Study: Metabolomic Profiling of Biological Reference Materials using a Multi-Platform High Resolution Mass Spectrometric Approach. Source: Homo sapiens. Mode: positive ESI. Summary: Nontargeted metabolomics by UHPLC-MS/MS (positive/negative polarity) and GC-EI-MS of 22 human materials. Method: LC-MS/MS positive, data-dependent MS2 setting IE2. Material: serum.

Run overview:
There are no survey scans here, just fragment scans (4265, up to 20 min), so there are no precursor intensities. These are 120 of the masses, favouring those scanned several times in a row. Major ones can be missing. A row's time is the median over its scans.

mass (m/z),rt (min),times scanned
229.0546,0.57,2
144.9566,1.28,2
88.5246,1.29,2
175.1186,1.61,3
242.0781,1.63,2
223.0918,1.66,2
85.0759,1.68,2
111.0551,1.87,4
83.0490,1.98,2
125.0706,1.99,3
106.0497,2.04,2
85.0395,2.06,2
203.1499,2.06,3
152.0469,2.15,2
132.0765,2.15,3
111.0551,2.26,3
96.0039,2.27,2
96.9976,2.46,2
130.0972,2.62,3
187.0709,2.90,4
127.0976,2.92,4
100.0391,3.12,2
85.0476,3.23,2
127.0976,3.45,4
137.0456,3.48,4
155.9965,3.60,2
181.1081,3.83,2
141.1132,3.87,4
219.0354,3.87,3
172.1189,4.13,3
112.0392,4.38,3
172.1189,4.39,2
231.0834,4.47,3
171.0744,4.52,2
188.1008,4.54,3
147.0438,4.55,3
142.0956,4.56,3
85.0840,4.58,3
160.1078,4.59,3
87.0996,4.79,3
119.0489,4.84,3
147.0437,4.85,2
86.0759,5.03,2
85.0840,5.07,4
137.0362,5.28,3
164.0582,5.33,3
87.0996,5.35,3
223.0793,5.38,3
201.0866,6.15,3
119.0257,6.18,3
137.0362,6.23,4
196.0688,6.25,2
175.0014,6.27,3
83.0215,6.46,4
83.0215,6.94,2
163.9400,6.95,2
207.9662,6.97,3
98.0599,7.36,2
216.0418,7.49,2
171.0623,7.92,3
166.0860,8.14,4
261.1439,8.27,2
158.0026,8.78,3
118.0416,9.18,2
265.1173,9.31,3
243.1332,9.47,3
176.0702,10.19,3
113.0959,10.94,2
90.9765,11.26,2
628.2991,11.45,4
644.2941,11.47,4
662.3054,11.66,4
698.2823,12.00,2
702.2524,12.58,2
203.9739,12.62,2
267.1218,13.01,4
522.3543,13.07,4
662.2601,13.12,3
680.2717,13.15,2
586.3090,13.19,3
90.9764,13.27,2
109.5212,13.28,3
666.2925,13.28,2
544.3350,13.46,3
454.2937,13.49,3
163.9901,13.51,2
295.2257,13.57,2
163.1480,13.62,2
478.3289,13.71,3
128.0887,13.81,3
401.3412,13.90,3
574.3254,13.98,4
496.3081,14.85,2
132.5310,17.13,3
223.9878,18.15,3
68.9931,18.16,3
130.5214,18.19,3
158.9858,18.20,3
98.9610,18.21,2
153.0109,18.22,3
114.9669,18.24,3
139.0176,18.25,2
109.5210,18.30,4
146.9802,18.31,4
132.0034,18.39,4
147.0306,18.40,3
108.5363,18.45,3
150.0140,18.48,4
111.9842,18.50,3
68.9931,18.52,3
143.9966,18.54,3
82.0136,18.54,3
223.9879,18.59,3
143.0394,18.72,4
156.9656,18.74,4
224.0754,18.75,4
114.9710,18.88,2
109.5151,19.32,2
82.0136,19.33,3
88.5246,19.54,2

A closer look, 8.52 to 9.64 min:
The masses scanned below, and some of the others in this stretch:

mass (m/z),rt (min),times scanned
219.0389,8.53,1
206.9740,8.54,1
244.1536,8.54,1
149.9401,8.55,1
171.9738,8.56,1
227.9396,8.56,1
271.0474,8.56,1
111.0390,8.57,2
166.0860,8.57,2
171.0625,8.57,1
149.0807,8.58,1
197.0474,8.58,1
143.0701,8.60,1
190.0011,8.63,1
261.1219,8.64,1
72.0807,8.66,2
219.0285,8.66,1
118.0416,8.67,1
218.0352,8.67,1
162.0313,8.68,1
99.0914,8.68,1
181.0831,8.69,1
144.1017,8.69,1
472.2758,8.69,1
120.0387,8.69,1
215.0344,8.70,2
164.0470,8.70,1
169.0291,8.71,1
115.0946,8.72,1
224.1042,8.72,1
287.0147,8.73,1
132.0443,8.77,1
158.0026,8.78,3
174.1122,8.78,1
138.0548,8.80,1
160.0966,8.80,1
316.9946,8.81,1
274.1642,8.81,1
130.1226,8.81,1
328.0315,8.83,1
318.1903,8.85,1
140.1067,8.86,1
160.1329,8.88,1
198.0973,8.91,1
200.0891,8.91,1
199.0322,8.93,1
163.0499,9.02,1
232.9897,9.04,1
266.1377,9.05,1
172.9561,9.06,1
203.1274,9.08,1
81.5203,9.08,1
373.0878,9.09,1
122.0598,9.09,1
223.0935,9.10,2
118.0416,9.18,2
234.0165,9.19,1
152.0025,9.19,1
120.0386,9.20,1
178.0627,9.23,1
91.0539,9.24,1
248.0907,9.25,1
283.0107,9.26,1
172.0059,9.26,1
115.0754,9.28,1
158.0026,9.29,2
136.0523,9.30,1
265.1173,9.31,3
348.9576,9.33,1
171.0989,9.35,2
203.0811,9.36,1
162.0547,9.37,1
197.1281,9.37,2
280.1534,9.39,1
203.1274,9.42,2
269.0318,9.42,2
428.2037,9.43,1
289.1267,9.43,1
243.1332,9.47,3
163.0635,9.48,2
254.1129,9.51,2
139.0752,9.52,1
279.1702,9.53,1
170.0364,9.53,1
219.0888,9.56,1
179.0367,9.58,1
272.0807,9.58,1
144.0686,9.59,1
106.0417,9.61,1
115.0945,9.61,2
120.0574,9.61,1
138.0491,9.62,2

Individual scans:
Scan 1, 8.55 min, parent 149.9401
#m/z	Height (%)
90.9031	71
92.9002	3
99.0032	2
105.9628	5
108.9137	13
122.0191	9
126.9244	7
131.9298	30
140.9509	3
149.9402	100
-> Reads as inorganic or metal-containing ion. Estimated probability 0.80.

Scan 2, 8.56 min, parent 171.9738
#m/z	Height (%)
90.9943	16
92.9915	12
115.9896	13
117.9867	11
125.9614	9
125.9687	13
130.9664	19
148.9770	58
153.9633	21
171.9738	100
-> Losses from the precursor: H2O to 153.9633, CH2O2 to 125.9687.

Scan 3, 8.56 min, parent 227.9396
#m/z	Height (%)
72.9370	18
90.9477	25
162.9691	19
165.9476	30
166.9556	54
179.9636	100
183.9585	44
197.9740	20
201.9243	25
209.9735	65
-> Reads as inorganic or metal-containing ion. Estimated probability 0.80.

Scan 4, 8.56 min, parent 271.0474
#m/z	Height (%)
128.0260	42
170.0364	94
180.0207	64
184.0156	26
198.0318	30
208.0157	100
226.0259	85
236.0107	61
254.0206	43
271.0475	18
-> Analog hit: Formylkynurenine | NC(CC(=O)c1ccccc1NC=O)C(=O)O | [M+H]+ | delta +33.9610 | +Cl -H. Likely C11H11ClN2O4, observed as [M+H]+. Probably a chlorinated form; the site is not known. The scaffold is a hypothesis.
Assigned peaks:
  128.0260 C6H7ClN+
  170.0364 C8H9ClNO+
  180.0207 C9H7ClNO+
  184.0156 C8H7ClNO2+
  198.0318 C9H9ClNO2+
  208.0157 C10H7ClNO2+
  226.0259 C10H9ClNO3+
  236.0107 C11H7ClNO3+
  254.0206 C11H9ClNO4+
  271.0475 precursor

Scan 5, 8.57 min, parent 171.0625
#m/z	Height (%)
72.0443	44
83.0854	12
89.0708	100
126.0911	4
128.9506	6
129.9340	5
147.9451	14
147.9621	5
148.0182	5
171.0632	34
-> Tentative composition C6H12NaO4+.

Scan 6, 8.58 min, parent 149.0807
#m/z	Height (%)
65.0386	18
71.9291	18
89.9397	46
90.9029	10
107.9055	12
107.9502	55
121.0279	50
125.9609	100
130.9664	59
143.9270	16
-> Tentative composition C6H13O4+. A better scan would help confirm this.

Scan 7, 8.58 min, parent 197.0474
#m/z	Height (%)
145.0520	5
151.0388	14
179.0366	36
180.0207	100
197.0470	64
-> The ion is C9H10ClN2O+. Estimated probability 0.99.
Chance of each structure for C9H9ClN2O [M+H]+:
  0.13 7-chloro-1,2,3,4-tetrahydro-1,4-benzodiazepin-5-one, O=C1NCCNc2ccc(Cl)cc21
  0.87 none of these
Assigned peaks:
  179.0366 C9H8ClN2+
  180.0207 C9H7ClNO+
  197.0470 precursor

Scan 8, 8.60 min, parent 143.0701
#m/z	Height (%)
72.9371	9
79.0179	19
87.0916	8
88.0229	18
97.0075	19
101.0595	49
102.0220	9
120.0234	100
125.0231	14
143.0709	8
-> The ion is C7H11O3+. A better scan would help confirm this.

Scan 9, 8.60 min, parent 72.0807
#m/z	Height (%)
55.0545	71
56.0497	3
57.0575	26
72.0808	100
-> C4H10N+; most likely C4H9N as [M+H]+. No structure assigned. Estimated probability 0.92.
Chance of each structure:
  0.38 Pyrrolidine, C1CCNC1 as [M+H]+
  0.05 1-amino-2-methylpropan-2-ol, CC(C)(O)CN as [M+H-H2O]+
  0.57 none of these
Assigned peaks:
  55.0545 C4H7+
  72.0808 precursor

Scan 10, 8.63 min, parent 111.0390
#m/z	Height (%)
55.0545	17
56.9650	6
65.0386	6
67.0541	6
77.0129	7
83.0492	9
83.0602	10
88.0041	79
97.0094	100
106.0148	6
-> No annotation.

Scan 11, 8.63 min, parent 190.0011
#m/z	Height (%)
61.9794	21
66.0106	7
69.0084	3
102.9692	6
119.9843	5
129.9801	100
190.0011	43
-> C5H5ClN3O3+; most likely C5H4ClN3O3 as [M+H]+. No structure assigned. Estimated probability 0.96. Likely class: Diazines.
Assigned peaks:
  61.9794 CHClN+
  102.9692 C2ClN2O+
  119.9843 C3H3ClNO2+
  129.9801 C3HClN3O+
  190.0011 precursor

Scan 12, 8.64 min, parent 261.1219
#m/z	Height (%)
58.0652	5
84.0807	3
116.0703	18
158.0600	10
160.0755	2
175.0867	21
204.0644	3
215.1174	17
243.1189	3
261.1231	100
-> C14H17N2O3+; most likely C14H16N2O3 as [M+H]+. No structure assigned. Estimated probability 0.85. Likely class: Carboxylic acids and derivatives.
Chance of each structure for C14H16N2O3 [M+H]+:
  0.13 CC1(C)NC(C(=O)O)CC12C(O)=Nc1ccccc12 (in silico)
  0.05 CCC1NC(C(=O)O)CC12C(=O)Nc1ccccc12 (in silico)
  0.82 none of these
Assigned peaks:
  58.0652 C3H8N+
  84.0807 C5H10N+
  116.0703 C5H10NO2+
  158.0600 C10H8NO+
  160.0755 C10H10NO+
  175.0867 C10H11N2O+
  204.0644 C11H10NO3+
  215.1174 C13H15N2O+
  261.1231 precursor

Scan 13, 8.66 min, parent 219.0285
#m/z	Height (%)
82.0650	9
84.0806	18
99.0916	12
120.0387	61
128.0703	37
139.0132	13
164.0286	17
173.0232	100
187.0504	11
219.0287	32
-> Tentative composition C9H9ClN2NaO+. Another ion of the same compound would help confirm this.

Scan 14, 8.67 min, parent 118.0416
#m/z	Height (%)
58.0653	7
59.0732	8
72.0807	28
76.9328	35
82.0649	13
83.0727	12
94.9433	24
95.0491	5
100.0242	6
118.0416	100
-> The ion is C5H9ClN+. Possibly formed in the source.

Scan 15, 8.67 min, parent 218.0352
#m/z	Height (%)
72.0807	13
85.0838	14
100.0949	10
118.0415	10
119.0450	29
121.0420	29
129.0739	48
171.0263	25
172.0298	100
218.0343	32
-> Losses from the precursor: CH2O2 to 172.0298.

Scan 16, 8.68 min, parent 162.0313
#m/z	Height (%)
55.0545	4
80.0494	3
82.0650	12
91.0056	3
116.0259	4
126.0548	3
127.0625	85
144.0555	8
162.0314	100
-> Tentative composition C6H9ClNO2+. Possibly formed in the source. Estimated probability 0.79.
Assigned peaks:
  55.0545 C4H7+
  82.0650 C5H8N+
  116.0259 C5H7ClN+
  162.0314 precursor

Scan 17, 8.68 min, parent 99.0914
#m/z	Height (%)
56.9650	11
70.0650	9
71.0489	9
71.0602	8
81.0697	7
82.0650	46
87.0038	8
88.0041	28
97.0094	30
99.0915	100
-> C5H11N2+; most likely C5H10N2 as [M+H]+. No structure assigned.

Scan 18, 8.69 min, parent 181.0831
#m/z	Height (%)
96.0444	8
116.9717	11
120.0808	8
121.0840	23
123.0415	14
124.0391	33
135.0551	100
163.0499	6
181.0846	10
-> By mass alone: 124.0391 C6H6NO2+.

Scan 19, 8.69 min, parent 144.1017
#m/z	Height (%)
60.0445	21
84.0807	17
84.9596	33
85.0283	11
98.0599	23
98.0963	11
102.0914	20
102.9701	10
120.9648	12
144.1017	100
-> The ion is C7H14NO2+. Estimated probability 0.98.
Assigned peaks:
  60.0445 C2H6NO+
  84.0807 C5H10N+
  85.0283 C4H5O2+
  98.0599 C5H8NO+
  98.0963 C6H12N+
  102.0914 C5H12NO+
  144.1017 precursor

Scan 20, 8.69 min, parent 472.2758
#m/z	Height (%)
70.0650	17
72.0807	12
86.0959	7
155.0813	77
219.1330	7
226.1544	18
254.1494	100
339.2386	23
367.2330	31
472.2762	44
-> C21H38N5O7+; most likely C21H37N5O7 as [M+H]+. No structure assigned. Estimated probability 0.99. Likely class: Polypeptides.
Chance of each structure for C21H37N5O7 [M+H]+:
  0.10 CCC(C)C(NC(=O)C(NC(=O)CNC(=O)C1CCCN1)C(C)C)C(=O)NC(CO)C(=O)O (in silico)
  0.04 CC(C)CC(NC(=O)C(NC(=O)CNC(=O)C1CCCN1)C(C)C)C(=O)NC(CO)C(=O)O (in silico)
  0.86 none of these
Assigned peaks:
  70.0650 C4H8N+
  72.0807 C4H10N+
  86.0959 C5H12N+
  155.0813 C7H11N2O2+
  219.1330 C9H19N2O4+
  226.1544 C11H20N3O2+
  254.1494 C12H20N3O3+
  367.2330 C18H31N4O4+
  472.2762 precursor

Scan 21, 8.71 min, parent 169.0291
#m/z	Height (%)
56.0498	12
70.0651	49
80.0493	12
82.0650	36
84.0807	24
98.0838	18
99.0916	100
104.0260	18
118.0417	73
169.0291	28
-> The ion is C5H11Cl2N2+. Possibly formed in the source. Estimated probability 0.95.
Assigned peaks:
  56.0498 C3H6N+
  70.0651 C4H8N+
  82.0650 C5H8N+
  84.0807 C5H10N+
  99.0916 C5H11N2+
  104.0260 C4H7ClN+
  118.0417 C5H9ClN+
  169.0291 precursor

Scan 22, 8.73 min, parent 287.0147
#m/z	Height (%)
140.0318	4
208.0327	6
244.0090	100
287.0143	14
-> Candidate ion formulas, none certain: C9H7N2O9+ 0.09. Losses from the precursor: HNCO to 244.0090.

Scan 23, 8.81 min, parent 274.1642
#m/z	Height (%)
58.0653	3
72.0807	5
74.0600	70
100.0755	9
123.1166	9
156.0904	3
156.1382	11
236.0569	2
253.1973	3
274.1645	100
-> C13H24NO5+; most likely C13H23NO5 as [M+H]+. No structure assigned. Estimated probability 0.99. Likely class: Piperidines.
Chance of each structure for C13H23NO5 [M+H]+:
  0.42 CC1(C)CC(OC(=O)CCC(=O)O)CC(C)(C)N1O
  0.17 CC(C(=O)O)C(=O)OC1CC(C)(C)N(O)C(C)(C)C1
  0.06 CC1(C)CCC(OC(=O)CCC(=O)O)C(C)(C)N1O
  0.05 1-O-ethyl 2-O-(1-hydroxy-2,2,6,6-tetramethylpiperidin-4-yl), CCOC(=O)C(=O)OC1CC(C)(C)N(O)C(C)(C)C1
  0.05 CC1(C)C(O)CCN(OC(=O)CCC(=O)O)C1(C)C
  0.25 none of these
Assigned peaks:
  58.0653 C3H8N+
  72.0807 C4H10N+
  74.0600 C3H8NO+
  100.0755 C5H10NO+
  123.1166 C9H15+
  156.1382 C9H18NO+
  274.1645 precursor

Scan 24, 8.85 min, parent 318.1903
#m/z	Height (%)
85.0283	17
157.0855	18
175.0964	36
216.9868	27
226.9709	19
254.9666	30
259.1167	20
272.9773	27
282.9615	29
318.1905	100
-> Lipid: CAR 8:1;O2 (C15H27NO6, [M+H]+).
Assigned peaks:
  85.0283 C4H5O2+
  157.0855 C8H13O3+
  175.0964 C8H15O4+
  259.1167 C12H19O6+
  318.1905 precursor

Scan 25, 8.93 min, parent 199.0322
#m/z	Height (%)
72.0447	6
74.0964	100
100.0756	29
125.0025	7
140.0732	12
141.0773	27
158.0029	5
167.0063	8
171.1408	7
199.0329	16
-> By mass alone: 72.0447 C3H6NO+.

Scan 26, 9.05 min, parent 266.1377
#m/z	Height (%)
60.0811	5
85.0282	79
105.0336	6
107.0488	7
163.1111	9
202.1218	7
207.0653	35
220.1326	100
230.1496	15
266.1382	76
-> The ion is C14H20NO4+. Estimated probability 1.00.
Assigned peaks:
  60.0811 C3H10N+
  85.0282 C4H5O2+
  105.0336 C7H5O+
  107.0488 C7H7O+
  163.1111 C11H15O+
  202.1218 C13H16NO+
  207.0653 C11H11O4+
  220.1326 C13H18NO2+
  266.1382 precursor

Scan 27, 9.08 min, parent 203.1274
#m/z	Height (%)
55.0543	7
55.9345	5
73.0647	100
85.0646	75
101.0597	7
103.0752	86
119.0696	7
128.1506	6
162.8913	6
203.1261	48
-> The ion is C10H19O4+. Estimated probability 1.00.
Chance of each structure for C10H18O4 [M+H]+:
  0.18 1,4-Butanediol diglycidyl ether, C(CCOCC1CO1)COCC1CO1
  0.82 none of these
Assigned peaks:
  55.0543 C4H7+
  73.0647 C4H9O+
  85.0646 C5H9O+
  101.0597 C5H9O2+
  103.0752 C5H11O2+
  119.0696 C5H11O3+
  203.1261 precursor

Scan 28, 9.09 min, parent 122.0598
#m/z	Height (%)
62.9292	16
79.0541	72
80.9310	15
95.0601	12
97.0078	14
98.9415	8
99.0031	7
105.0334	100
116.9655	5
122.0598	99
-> The ion is C7H8NO+. Estimated probability 1.00. Likely class: Benzene and substituted derivatives.
Assigned peaks:
  79.0541 C6H7+
  105.0334 C7H5O+
  122.0598 precursor

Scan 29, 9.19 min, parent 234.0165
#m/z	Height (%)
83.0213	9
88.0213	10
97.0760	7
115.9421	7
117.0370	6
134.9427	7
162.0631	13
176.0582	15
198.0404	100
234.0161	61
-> Losses from the precursor: HCl to 198.0404.

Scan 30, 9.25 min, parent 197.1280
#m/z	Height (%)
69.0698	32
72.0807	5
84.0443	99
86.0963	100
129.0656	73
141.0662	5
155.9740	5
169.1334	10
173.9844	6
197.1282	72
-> The ion is C10H17N2O2+. Estimated probability 0.93. Likely class: Carboxylic acids and derivatives. Possibly formed in the source.
Assigned peaks:
  69.0698 C5H9+
  72.0807 C4H10N+
  84.0443 C4H6NO+
  86.0963 C5H12N+
  129.0656 C5H9N2O2+
  141.0662 C6H9N2O2+
  169.1334 C9H17N2O+
  197.1282 precursor

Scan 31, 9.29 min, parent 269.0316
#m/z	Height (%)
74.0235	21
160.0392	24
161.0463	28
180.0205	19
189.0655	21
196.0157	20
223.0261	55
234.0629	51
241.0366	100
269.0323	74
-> The ion is C11H10ClN2O4+. Estimated probability 0.99.
Assigned peaks:
  74.0235 C2H4NO2+
  160.0392 C9H6NO2+
  161.0463 C9H7NO2+•
  180.0205 C9H7ClNO+
  189.0655 C10H9N2O2+
  196.0157 C9H7ClNO2+
  223.0261 C10H8ClN2O2+
  234.0629 C11H10N2O4+•
  241.0366 C10H10ClN2O3+
  269.0323 precursor

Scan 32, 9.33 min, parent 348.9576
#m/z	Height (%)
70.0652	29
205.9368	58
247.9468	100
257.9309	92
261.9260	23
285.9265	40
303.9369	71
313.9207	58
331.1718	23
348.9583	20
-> C11H11BrClN2O4+; most likely C11H10BrClN2O4 as [M+H]+. No structure assigned. Estimated probability 0.89.
Assigned peaks:
  70.0652 C4H8N+
  205.9368 C6H6BrClN+
  247.9468 C8H8BrClNO+
  257.9309 C9H6BrClNO+
  261.9260 C8H6BrClNO2+
  285.9265 C10H6BrClNO2+
  303.9369 C10H8BrClNO3+
  313.9207 C11H6BrClNO3+
  348.9583 precursor

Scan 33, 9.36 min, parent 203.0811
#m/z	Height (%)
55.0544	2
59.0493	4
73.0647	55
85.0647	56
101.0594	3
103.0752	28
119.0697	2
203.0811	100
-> The ion is C11H11N2O2+. Another ion of the same compound would help confirm this.

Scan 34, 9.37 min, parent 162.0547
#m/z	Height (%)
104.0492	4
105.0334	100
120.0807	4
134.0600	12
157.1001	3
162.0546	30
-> C9H8NO2+; most likely C9H7NO2 as [M+H]+. No structure assigned. Estimated probability 0.93.
Chance of each structure:
  0.20 1,5-dihydroisoquinoline-4,6-dione, O=C1C=CC2=C(C1)C(=O)C=NC2 as [M+H]+
  0.11 Hippuric acid, O=C(O)CNC(=O)c1ccccc1 as [M+H-H2O]+
  0.03 C=C1Oc2ccccc2NC1=O as [M+H]+ (in silico)
  0.66 none of these
Assigned peaks:
  105.0334 C7H5O+
  134.0600 C8H8NO+
  162.0546 precursor

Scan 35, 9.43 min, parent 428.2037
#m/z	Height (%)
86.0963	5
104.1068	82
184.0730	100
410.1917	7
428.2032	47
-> Likely the lipid LPC 9:1;O2 (C17H34NO9P, [M+H]+). Estimated probability 0.76.
Assigned peaks:
  86.0963 C5H12N+
  104.1068 C5H14NO+
  184.0730 C5H15NO4P+
  410.1917 C17H33NO8P+
  428.2032 precursor

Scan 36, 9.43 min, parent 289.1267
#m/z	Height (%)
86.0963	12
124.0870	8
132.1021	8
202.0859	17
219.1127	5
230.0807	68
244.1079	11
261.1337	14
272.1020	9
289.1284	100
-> C14H17N4O3+; most likely C14H16N4O3 as [M+H]+. No structure assigned. Estimated probability 0.74.
Assigned peaks:
  86.0963 C5H12N+
  124.0870 C6H10N3+
  202.0859 C12H12NO2+
  219.1127 C12H15N2O2+
  230.0807 C13H12NO3+
  244.1079 C13H14N3O2+
  261.1337 C13H17N4O2+
  272.1020 C14H14N3O3+
  289.1284 precursor

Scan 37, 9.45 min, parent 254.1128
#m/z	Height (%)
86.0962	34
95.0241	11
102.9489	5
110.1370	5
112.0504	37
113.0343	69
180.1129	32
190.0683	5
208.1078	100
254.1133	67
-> C11H16N3O4+; most likely C11H15N3O4 as [M+H]+. No structure assigned. Estimated probability 0.84.
Assigned peaks:
  86.0962 C5H12N+
  95.0241 C4H3N2O+
  112.0504 C4H6N3O+
  113.0343 C4H5N2O2+
  180.1129 C9H14N3O+
  208.1078 C10H14N3O2+
  254.1133 precursor

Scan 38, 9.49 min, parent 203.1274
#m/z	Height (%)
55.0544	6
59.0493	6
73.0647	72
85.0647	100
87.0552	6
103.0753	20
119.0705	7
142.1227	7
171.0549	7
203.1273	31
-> The ion is C10H19O4+. Estimated probability 1.00.
Chance of each structure for C10H18O4 [M+H]+:
  0.18 1,4-Butanediol diglycidyl ether, C(CCOCC1CO1)COCC1CO1
  0.82 none of these
Assigned peaks:
  55.0544 C4H7+
  59.0493 C3H7O+
  73.0647 C4H9O+
  85.0647 C5H9O+
  103.0753 C5H11O2+
  119.0705 C5H11O3+
  203.1273 precursor

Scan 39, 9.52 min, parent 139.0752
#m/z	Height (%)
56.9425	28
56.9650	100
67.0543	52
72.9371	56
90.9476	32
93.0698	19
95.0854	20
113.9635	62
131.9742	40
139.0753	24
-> Tentative composition C8H11O2+. Much of the strong signal is not assigned to this ion.

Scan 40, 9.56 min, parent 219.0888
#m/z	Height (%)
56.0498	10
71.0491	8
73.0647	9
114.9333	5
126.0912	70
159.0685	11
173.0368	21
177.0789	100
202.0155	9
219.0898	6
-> C9H16ClN2O2+; most likely C9H15ClN2O2 as [M+H]+. No structure assigned. Estimated probability 0.95.
Assigned peaks:
  56.0498 C3H6N+
  71.0491 C4H7O+
  73.0647 C4H9O+
  126.0912 C7H12NO+
  159.0685 C7H12ClN2+
  173.0368 C8H10ClO2+
  177.0789 C7H14ClN2O+
  219.0898 precursor

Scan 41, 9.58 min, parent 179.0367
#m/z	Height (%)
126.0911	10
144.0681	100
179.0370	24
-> The ion is C9H8ClN2+. Estimated probability 0.91.
Chance of each structure for C9H7ClN2 [M+H]+:
  0.13 5-chloroquinolin-8-amine, Nc1ccc(Cl)c2cccnc12
  0.87 none of these
Assigned peaks:
  144.0681 C9H8N2+•
  179.0370 precursor

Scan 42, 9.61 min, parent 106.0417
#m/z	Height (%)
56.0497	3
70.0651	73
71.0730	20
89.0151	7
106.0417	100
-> C4H9ClN+; most likely C4H8ClN as [M+H]+. No structure assigned. Estimated probability 0.98.
Chance of each structure for C4H8ClN [M+H]+:
  0.13 1-chlorobutan-2-imine, CCC(=N)CCl
  0.13 3-chlorobut-2-en-2-amine, CC(N)=C(C)Cl
  0.07 3-chloro-2-methylprop-1-en-1-amine, CC(=CN)CCl
  0.05 1-chloro-2-methylprop-1-en-1-amine, CC(C)=C(N)Cl
  0.62 none of these
Assigned peaks:
  70.0651 C4H8N+
  89.0151 C4H6Cl+
  106.0417 precursor

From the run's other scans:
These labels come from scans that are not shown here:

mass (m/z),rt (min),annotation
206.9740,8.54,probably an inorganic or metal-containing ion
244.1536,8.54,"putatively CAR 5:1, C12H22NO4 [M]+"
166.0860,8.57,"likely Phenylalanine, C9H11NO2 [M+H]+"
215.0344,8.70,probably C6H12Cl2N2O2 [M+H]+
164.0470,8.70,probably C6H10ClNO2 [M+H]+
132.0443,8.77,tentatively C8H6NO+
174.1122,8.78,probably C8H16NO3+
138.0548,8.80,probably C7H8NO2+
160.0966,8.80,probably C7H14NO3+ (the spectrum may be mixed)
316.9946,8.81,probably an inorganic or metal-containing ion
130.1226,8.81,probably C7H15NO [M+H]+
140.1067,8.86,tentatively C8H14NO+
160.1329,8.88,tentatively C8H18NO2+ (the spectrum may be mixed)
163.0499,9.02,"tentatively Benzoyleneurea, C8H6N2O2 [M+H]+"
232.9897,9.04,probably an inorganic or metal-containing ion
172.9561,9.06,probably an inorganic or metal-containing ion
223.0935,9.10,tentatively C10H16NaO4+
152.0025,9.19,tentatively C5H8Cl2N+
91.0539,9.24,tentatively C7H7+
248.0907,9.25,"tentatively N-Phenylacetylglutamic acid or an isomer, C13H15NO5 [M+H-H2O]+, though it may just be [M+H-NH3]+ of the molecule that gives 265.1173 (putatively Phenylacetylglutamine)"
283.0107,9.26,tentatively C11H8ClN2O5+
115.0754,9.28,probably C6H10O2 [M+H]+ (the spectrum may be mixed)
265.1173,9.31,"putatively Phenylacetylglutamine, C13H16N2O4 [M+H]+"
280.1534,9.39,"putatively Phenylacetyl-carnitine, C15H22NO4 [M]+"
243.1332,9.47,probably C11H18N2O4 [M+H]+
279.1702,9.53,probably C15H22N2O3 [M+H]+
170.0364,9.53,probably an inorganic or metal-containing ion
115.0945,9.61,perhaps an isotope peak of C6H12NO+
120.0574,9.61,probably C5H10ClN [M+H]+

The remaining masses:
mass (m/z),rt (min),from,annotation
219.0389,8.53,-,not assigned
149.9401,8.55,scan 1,probably an inorganic or metal-containing ion
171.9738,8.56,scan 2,not assigned
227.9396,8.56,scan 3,probably an inorganic or metal-containing ion
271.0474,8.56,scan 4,probably C11H11ClN2O4 [M+H]+
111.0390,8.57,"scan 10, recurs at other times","not assigned (perhaps background, or a peak's tail)"
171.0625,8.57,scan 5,tentatively C6H12NaO4+
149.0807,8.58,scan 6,tentatively C6H13O4+
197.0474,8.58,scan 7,C9H10ClN2O+
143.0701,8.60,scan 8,probably C7H11O3+
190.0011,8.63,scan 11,probably C5H4ClN3O3 [M+H]+
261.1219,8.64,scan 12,probably C14H16N2O3 [M+H]+
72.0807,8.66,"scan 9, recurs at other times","probably C4H9N [M+H]+ (perhaps background, or a peak's tail)"
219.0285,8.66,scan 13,tentatively C9H9ClN2NaO+
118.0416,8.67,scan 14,probably C5H9ClN+
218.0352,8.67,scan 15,not assigned
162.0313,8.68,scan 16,tentatively C6H9ClNO2+
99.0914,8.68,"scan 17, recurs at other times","probably C5H10N2 [M+H]+ (perhaps background, or a peak's tail)"
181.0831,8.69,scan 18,not assigned
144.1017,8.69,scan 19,C7H14NO2+
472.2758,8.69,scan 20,probably C21H37N5O7 [M+H]+
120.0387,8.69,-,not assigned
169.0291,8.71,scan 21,C5H11Cl2N2+
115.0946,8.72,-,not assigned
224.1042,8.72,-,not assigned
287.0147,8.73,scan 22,not assigned
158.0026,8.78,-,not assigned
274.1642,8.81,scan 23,probably C13H23NO5 [M+H]+
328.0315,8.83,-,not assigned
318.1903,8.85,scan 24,"CAR 8:1;O2, C15H27NO6 [M+H]+"
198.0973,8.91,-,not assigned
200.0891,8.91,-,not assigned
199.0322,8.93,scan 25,not assigned
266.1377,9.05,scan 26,C14H20NO4+
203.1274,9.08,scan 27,C10H19O4+
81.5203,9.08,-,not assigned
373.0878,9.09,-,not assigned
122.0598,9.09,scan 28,C7H8NO+
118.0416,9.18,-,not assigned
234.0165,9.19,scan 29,not assigned
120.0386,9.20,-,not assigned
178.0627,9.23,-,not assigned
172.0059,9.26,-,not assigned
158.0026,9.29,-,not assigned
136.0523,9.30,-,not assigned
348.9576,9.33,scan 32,probably C11H10BrClN2O4 [M+H]+
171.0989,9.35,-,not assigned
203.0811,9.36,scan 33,probably C11H11N2O2+
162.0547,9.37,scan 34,probably C9H7NO2 [M+H]+
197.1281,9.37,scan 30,C10H17N2O2+
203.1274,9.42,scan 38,C10H19O4+
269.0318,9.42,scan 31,C11H10ClN2O4+
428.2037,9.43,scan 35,"likely LPC 9:1;O2, C17H34NO9P [M+H]+"
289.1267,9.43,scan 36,probably C14H16N4O3 [M+H]+
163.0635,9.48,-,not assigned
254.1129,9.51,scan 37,probably C11H15N3O4 [M+H]+
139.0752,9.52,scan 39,tentatively C8H11O2+ (the spectrum may be mixed)
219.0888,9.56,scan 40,probably C9H15ClN2O2 [M+H]+
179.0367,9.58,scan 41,C9H8ClN2+
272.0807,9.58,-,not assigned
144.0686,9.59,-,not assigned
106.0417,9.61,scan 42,probably C4H8ClN [M+H]+
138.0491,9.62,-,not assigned